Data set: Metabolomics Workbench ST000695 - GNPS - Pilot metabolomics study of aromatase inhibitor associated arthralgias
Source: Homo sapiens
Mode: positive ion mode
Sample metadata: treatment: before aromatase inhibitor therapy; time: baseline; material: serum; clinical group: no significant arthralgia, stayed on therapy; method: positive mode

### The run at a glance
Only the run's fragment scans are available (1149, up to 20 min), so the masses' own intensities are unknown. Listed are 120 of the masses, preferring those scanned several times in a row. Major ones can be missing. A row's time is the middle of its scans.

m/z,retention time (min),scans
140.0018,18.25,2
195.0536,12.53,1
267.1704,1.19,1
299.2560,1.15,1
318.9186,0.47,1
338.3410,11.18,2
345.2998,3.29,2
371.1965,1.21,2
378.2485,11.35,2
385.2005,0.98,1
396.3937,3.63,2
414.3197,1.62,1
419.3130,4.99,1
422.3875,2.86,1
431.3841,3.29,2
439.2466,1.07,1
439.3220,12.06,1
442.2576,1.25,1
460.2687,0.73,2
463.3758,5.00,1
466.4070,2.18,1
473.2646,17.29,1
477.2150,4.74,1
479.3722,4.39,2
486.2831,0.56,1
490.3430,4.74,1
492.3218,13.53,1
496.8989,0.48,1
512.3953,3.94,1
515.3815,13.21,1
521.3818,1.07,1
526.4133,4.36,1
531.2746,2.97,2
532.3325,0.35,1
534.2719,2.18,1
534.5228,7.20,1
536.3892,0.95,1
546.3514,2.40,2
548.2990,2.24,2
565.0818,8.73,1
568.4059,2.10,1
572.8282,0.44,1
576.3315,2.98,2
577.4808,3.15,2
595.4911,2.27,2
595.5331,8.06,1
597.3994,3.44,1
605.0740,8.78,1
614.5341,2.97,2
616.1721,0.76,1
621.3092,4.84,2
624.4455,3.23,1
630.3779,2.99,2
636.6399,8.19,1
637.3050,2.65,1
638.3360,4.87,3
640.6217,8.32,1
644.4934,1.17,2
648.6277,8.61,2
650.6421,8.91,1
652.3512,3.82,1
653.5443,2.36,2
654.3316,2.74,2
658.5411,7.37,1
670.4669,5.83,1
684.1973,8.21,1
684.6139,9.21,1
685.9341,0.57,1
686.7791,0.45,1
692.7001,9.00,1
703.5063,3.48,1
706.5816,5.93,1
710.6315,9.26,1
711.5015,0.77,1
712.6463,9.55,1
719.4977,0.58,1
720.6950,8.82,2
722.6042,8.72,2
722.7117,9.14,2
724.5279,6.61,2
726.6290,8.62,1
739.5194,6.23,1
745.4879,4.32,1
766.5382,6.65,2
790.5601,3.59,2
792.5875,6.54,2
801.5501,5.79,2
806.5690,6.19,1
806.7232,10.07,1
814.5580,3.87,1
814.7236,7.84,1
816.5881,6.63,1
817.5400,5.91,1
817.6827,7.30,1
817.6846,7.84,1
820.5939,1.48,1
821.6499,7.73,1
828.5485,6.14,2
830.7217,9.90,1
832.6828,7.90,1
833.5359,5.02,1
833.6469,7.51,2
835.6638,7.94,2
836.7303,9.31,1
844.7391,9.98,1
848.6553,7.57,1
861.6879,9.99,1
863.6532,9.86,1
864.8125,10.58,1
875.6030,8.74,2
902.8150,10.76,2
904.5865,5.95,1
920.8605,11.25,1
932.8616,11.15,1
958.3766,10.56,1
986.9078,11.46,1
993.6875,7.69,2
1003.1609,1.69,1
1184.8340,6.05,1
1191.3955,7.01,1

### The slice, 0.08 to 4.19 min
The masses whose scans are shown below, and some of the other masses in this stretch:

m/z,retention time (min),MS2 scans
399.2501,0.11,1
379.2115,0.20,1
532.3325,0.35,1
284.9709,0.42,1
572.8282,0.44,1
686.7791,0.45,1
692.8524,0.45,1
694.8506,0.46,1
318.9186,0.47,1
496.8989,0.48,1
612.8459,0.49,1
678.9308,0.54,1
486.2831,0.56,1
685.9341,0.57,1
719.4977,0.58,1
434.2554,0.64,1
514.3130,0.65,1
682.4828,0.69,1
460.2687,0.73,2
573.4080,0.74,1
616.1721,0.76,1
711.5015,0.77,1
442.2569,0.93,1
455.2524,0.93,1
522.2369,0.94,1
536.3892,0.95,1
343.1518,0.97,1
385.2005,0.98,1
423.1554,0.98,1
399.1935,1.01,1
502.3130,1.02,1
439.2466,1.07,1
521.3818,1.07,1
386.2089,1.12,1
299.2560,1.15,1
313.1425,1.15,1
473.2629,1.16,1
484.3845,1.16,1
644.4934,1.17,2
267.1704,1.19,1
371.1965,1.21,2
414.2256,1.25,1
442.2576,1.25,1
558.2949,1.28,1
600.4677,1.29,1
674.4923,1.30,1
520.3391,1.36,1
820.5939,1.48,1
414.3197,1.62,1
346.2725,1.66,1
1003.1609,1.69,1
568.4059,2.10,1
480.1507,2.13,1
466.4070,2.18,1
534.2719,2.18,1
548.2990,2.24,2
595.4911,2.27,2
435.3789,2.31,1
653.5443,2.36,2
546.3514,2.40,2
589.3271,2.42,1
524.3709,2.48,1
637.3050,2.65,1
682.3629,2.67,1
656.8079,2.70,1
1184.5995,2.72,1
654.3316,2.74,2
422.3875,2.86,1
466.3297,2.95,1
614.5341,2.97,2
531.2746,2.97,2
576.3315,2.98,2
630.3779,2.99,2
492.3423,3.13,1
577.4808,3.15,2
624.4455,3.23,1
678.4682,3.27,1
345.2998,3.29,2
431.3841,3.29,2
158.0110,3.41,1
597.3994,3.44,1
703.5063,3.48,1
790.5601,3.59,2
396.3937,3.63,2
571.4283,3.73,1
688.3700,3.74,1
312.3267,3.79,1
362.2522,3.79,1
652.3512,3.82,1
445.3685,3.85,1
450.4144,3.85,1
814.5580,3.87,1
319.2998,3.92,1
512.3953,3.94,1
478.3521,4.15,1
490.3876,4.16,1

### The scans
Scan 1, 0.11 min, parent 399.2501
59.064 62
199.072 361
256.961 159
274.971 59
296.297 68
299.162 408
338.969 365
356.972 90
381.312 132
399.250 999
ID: Tri(butoxyethyl)phosphate, CCCCOCCOP(=O)(OCCOCCCC)OCCOCCCC or a close isomer (C18H39O7P, [M+H]+).

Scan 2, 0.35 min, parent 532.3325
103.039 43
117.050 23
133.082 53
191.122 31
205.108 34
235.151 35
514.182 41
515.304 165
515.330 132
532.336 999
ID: Small ions: 103.039 C4H7O3+.

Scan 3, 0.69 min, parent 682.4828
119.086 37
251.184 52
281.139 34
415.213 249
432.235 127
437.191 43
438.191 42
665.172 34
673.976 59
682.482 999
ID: Small ions: 119.086 C9H11+.

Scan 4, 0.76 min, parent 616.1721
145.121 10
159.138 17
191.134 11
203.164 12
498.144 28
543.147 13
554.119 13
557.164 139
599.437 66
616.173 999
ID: No confident match or formula.

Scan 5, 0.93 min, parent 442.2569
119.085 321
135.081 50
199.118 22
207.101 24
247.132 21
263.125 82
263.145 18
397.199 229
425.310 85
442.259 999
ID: Ion formula probably C26H36NO5+. Estimated probability 0.56.
Annotated peaks:
  442.259 = precursor
  397.199 = C24H29O5+ (loss of C2H7N)
  263.145 = C19H19O+ (loss of C7H17NO4)
  247.132 = C15H19O3+ (loss of C11H17NO2)
  207.101 = C12H15O3+
  135.081 = C9H11O+
  119.085 = C9H11+

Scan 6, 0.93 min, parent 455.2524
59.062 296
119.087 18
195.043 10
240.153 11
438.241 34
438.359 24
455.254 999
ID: Ion formula probably C26H35N2O5+. This ion alone may not settle the call.

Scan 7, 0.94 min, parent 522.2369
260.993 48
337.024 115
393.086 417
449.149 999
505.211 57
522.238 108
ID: Ranked ion formulas (unconfirmed): C23H40NO10S+ 0.51. Under C23H40NO10S+: fragments: 505.211 C23H37O10S+, 449.149 C19H29O10S+, 393.086 C15H21O10S+, 337.024 C11H13O10S+, 260.993 C5H9O10S+.

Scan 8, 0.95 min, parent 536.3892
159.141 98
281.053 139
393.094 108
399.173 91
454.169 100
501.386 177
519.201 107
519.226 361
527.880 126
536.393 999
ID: Unassigned.

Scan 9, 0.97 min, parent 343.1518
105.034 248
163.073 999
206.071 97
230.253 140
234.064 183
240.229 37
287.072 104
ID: Ion formula probably C20H23O5+. A better scan would help confirm this.

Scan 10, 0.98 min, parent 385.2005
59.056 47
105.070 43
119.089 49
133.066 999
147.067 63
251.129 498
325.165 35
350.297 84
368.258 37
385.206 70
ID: Likely formula C23H28O5 ([M+H]+, ion C23H29O5+). Estimated probability 0.84.
Annotated peaks:
  385.206 = precursor
  251.129 = C14H19O4+ (loss of C9H10O)
  133.066 = C9H9O+
  105.070 = C8H9+

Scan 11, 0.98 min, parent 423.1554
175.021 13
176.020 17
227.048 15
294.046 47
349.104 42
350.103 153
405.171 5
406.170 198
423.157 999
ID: Elutes with scan 10, and together they fit one molecule, C23H28O5, as [M+H]+ there and [M+K]+ here. The ion is then C23H28KO5+.

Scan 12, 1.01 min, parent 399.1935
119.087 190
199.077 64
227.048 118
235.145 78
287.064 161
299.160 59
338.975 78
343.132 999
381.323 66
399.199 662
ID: Precursor loses C4H8 to 343.132. Small ions: 119.087 C9H11+.

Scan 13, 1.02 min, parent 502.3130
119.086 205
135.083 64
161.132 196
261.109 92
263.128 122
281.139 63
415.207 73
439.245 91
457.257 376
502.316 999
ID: Precursor loses C2H7N to 457.257. Small ions: 119.086 C9H11+.

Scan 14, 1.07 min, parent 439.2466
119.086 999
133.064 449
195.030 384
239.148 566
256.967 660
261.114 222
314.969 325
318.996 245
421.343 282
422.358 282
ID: Small ions: 119.086 C9H11+.

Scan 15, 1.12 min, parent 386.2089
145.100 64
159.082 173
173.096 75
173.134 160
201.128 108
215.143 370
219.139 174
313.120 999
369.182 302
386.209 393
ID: Precursor loses NH3 to 369.182. Ranked ion formulas (unconfirmed): C19H33NO5P+ 0.62; C21H28N3O4+ 0.28. Under C19H33NO5P+: assigned ions: 369.182 C19H30O5P+, 313.120 C15H22O5P+, 219.139 C14H19O2+, 215.143 C15H19O+, 201.128 C14H17O+, 173.134 C13H17+, 173.096 C12H13O+, 159.082 C11H11O+.

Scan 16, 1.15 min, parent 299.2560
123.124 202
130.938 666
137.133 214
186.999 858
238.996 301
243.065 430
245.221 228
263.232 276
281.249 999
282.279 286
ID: The ion is C18H35O3+. A better scan would help confirm this. Some main peaks are unassigned, so the spectrum may be mixed.

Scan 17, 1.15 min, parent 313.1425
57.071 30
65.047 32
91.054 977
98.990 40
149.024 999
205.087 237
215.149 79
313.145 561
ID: Likely Benzyl butyl phthalate, CCCCOC(=O)c1ccccc1C(=O)OCc1ccccc1 or a close isomer (C19H20O4, [M+H]+). Estimated probability 0.81. Likely class: Benzene and substituted derivatives.
Annotated peaks:
  313.145 = precursor
  205.087 = C12H13O3+ (loss of C7H8O)
  149.024 = C8H5O3+ (loss of C11H16O)
  91.054 = C7H7+
Structure candidates for C19H20O4 [M+H]+, most likely first:
  Benzyl butyl phthalate, CCCCOC(=O)c1ccccc1C(=O)OCc1ccccc1 0.47
  other 0.53

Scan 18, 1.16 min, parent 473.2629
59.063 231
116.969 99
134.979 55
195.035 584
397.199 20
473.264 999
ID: The ion is C22H43NaO7P+. This ion alone may not settle the call.

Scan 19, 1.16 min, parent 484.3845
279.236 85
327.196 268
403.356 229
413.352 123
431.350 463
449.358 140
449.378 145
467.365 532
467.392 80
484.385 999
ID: Unassigned.

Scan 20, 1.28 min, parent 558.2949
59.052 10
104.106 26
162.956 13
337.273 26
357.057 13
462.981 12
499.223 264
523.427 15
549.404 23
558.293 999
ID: A weak lead: LPC 18:2, C26H50NO7P, [M+K]+. This ion alone may not settle the call. Estimated probability 0.52.
Annotated peaks:
  558.293 = precursor
  499.223 = C23H41KO7P+ (loss of C3H9N)
  337.273 = C21H37O3+
  162.956 = C2H5KO4P+
  104.106 = C5H14NO+

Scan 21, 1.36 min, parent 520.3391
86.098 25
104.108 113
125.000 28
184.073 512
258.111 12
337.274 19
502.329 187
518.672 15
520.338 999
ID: Comes out with scan 20, and together they fit one molecule, C26H50NO7P, as [M+K]+ there and [M+H]+ here. LPC 18:2, C26H50NO7P, [M+H]+; lysophosphatidylcholine by its class-specific fragments. Double-bond position and branching are not determined.
Annotated peaks:
  520.338 = precursor
  502.329 = C26H49NO6P+ (loss of H2O)
  184.073 = C5H15NO4P+
  125.000 = C2H6O4P+
  104.108 = C5H14NO+
  86.098 = C5H12N+

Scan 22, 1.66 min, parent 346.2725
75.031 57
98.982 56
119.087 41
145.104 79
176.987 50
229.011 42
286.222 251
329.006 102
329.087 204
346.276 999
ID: Ion formula probably C22H36NO2+.

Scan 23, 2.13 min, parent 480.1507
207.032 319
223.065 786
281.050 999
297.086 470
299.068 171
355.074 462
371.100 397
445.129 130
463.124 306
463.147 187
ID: Reads as siloxane background ion. Estimated probability 0.95.

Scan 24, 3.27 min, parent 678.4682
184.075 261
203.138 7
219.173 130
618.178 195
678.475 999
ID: Ion formula probably C35H69NO9P+. Estimated probability 0.56.
Annotated peaks:
  678.475 = precursor
  219.173 = C15H23O+
  184.075 = C5H15NO4P+

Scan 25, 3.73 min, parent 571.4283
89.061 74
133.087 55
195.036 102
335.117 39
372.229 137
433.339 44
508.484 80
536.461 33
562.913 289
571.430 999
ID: Small ions: 133.087 C6H13O3+, 89.061 C4H9O2+.

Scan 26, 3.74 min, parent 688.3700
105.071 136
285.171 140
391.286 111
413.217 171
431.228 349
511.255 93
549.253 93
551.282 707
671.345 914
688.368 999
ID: Precursor loses NH3 to 671.345. Small ions: 105.071 C8H9+.

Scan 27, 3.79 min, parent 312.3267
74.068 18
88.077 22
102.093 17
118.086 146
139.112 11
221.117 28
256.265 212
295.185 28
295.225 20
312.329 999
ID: Ion formula probably C20H42NO+. The call may need more than this one scan.

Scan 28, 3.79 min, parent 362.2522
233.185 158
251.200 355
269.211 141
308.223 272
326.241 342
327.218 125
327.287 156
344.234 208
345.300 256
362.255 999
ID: The ion is C18H36NO6+. A better scan would help confirm this.

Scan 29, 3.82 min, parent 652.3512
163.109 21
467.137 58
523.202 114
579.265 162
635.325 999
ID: Ion formula probably C34H56NO7P2+. Estimated probability 0.57.
Annotated peaks:
  635.325 = C34H53O7P2+ (loss of NH3)
  579.265 = C30H45O7P2+ (loss of C4H11N)
  523.202 = C26H37O7P2+ (loss of C8H19N)
  467.137 = C22H29O7P2+ (loss of C12H27N)

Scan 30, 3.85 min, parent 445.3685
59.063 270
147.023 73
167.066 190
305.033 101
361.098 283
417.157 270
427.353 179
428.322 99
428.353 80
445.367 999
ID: Ion formula probably C29H49O3+. The call may need more than this one scan.

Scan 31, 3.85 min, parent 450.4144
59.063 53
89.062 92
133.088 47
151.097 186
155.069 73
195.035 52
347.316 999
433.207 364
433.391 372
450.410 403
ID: Likely formula C25H52O5 ([M+NH4]+, ion C25H56NO5+). Estimated probability 0.79.
Annotated peaks:
  433.391 = C25H53O5+ (loss of NH3)
  347.316 = C20H43O4+ (loss of C5H13NO)
  151.097 = C6H15O4+

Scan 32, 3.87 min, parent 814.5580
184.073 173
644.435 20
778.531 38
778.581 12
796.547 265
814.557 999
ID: Ion formula probably C44H81NO10P+. Estimated probability 0.83.
Annotated peaks:
  814.557 = precursor
  796.547 = C44H79NO9P+ (loss of H2O)
  184.073 = C5H15NO4P+

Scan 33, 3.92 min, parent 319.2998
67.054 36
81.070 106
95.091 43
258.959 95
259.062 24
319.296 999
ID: Small ions: 81.070 C6H9+, 67.054 C5H7+.

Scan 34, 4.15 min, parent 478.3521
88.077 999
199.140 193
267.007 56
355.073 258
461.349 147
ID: Small ions: 88.077 C4H10NO+. Ranked ion formulas (unconfirmed): C28H48NO5+ 0.27.

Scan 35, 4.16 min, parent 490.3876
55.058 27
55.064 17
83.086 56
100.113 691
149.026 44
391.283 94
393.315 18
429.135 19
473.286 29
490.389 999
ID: Likely formula C30H51NO4 ([M+H]+, ion C30H52NO4+). Estimated probability 0.87.
Annotated peaks:
  490.389 = precursor
  391.283 = C24H39O4+ (loss of C6H13N)
  100.113 = C6H14N+
  83.086 = C6H11+

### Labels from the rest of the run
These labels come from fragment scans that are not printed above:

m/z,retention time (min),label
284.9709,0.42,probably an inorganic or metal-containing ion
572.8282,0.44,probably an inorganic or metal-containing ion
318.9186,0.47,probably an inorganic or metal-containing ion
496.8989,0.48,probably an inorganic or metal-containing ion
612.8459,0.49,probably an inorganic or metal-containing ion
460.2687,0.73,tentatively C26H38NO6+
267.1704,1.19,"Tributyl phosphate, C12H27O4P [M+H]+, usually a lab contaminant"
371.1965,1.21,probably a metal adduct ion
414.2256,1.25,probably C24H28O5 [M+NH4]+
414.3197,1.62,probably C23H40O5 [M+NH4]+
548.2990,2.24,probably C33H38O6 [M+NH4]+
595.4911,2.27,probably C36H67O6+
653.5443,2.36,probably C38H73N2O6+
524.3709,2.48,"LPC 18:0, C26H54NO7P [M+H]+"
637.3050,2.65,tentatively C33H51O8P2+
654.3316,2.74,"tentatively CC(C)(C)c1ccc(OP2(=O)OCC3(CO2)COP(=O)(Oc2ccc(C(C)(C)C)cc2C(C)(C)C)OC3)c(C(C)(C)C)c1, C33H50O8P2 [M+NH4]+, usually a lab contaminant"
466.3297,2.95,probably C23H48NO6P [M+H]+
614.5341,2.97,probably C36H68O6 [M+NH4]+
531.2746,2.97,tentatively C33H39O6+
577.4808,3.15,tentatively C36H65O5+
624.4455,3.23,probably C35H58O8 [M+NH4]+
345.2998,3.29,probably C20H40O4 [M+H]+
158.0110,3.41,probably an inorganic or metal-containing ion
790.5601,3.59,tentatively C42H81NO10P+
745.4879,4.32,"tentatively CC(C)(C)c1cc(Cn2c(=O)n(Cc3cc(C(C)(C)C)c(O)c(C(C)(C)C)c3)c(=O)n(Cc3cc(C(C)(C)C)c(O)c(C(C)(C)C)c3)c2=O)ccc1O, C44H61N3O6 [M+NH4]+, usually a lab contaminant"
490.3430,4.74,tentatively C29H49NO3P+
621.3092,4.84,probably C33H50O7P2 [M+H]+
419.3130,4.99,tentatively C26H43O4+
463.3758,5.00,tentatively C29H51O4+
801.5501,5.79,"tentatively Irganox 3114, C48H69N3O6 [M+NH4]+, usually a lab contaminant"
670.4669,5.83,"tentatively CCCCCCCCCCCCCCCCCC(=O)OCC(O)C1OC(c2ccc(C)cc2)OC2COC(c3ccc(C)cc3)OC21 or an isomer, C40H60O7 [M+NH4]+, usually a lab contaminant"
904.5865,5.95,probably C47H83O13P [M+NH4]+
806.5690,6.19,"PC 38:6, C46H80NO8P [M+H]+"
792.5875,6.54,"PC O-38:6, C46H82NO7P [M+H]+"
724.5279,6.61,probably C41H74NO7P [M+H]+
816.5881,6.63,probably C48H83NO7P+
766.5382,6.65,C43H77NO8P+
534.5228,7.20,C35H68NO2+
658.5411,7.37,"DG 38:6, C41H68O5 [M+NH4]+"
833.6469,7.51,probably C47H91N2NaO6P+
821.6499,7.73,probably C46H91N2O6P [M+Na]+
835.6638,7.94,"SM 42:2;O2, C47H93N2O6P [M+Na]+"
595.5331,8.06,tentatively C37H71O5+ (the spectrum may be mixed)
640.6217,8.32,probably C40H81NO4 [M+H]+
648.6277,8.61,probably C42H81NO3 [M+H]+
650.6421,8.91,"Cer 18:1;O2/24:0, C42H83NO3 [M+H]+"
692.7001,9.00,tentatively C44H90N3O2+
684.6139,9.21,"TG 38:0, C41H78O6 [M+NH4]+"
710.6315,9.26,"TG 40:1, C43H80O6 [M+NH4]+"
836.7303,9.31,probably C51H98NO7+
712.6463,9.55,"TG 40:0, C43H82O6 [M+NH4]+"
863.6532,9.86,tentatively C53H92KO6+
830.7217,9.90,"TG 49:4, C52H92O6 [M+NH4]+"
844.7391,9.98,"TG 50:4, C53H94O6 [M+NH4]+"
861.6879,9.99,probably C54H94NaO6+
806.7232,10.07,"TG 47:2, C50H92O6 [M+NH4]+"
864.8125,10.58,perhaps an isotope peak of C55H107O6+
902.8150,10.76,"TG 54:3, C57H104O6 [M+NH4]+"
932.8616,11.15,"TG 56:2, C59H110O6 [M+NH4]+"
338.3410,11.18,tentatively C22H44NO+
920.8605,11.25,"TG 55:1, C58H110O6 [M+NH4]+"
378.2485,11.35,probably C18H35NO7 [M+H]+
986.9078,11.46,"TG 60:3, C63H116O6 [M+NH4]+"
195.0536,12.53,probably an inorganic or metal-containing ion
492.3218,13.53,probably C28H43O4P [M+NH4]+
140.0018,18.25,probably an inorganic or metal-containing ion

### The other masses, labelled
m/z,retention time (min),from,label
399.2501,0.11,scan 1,"likely Tri(butoxyethyl)phosphate or an isomer, C18H39O7P [M+H]+, usually a lab contaminant"
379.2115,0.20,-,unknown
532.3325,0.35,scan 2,unknown
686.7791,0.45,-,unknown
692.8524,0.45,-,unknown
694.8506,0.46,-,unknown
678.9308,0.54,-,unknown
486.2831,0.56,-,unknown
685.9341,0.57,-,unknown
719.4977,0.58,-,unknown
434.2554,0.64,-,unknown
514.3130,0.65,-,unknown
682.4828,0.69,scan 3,unknown
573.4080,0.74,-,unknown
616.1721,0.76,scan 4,unknown
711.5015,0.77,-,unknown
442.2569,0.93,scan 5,tentatively C26H36NO5+
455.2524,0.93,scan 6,tentatively C26H35N2O5+
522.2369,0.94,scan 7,unknown
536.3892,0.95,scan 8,unknown
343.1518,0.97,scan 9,tentatively C20H23O5+
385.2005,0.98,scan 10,probably C23H28O5 [M+H]+
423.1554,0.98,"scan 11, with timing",probably [M+K]+ of the molecule that gives 385.2005 (C23H28O5)
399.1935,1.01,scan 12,unknown
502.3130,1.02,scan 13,unknown
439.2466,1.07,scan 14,unknown
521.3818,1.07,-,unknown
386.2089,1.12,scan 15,unknown
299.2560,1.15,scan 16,probably C18H35O3+ (the spectrum may be mixed)
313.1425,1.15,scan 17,"likely Benzyl butyl phthalate or an isomer, C19H20O4 [M+H]+, usually a lab contaminant"
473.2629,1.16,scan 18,probably C22H43NaO7P+
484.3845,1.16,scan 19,unknown
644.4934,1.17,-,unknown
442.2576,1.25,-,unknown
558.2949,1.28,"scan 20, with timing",probably [M+K]+ of the molecule that gives 520.3391 (LPC 18:2)
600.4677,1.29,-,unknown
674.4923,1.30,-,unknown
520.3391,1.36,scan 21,"LPC 18:2, C26H50NO7P [M+H]+"
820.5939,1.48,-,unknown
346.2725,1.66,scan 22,tentatively C22H36NO2+
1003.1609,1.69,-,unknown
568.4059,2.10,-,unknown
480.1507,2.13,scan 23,probably a siloxane background ion
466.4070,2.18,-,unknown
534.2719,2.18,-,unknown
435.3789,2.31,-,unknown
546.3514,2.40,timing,probably [M+Na]+ of the molecule that gives 524.3709 (LPC 18:0)
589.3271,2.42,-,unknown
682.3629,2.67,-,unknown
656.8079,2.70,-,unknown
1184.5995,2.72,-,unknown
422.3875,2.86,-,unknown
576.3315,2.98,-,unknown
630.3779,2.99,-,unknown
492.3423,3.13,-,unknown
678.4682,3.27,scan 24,tentatively C35H69NO9P+
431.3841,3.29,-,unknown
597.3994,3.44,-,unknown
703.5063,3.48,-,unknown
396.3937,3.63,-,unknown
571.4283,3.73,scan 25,unknown
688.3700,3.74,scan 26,unknown
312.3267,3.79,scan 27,tentatively C20H42NO+
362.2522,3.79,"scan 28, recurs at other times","probably C18H36NO6+ (perhaps background, or a peak's tail)"
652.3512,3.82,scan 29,tentatively C34H56NO7P2+
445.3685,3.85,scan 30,tentatively C29H49O3+
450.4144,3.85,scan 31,probably C25H52O5 [M+NH4]+
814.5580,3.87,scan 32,tentatively C44H81NO10P+
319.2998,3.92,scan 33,unknown
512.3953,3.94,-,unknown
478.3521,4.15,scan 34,unknown
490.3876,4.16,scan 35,probably C30H51NO4 [M+H]+
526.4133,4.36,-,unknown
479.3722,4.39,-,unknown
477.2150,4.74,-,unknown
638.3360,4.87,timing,probably [M+NH4]+ of the molecule that gives 621.3092 (C33H50O7P2)
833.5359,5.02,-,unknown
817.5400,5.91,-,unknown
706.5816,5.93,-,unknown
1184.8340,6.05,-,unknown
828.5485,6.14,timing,probably [M+Na]+ of the molecule that gives 806.5690 (PC 38:6)
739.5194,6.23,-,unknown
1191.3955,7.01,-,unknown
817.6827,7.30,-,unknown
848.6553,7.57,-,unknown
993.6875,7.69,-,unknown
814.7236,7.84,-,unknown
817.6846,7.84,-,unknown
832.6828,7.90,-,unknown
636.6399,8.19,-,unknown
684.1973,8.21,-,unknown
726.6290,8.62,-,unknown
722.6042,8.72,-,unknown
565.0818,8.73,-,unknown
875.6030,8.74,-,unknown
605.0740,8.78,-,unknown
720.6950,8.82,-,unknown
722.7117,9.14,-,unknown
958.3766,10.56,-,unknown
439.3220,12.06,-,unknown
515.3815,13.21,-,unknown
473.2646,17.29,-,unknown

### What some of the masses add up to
- At 0.98 min, 2 masses probably come from one molecule, C23H28O5: 385.2005 [M+H]+ and 423.1554 [M+K]+.
- At 1.36 min, 2 masses probably come from one molecule, LPC 18:2 (C26H50NO7P): 520.3391 [M+H]+ and 558.2949 [M+K]+.
- At 2.48 min, 2 masses probably come from one molecule, LPC 18:0 (C26H54NO7P): 524.3709 [M+H]+ and 546.3514 [M+Na]+.
- At 4.84 min, 2 masses probably come from one molecule, C33H50O7P2: 621.3092 [M+H]+ and 638.3360 [M+NH4]+.
- At 6.19 min, 2 masses probably come from one molecule, PC 38:6 (C46H80NO8P): 806.5690 [M+H]+ and 828.5485 [M+Na]+.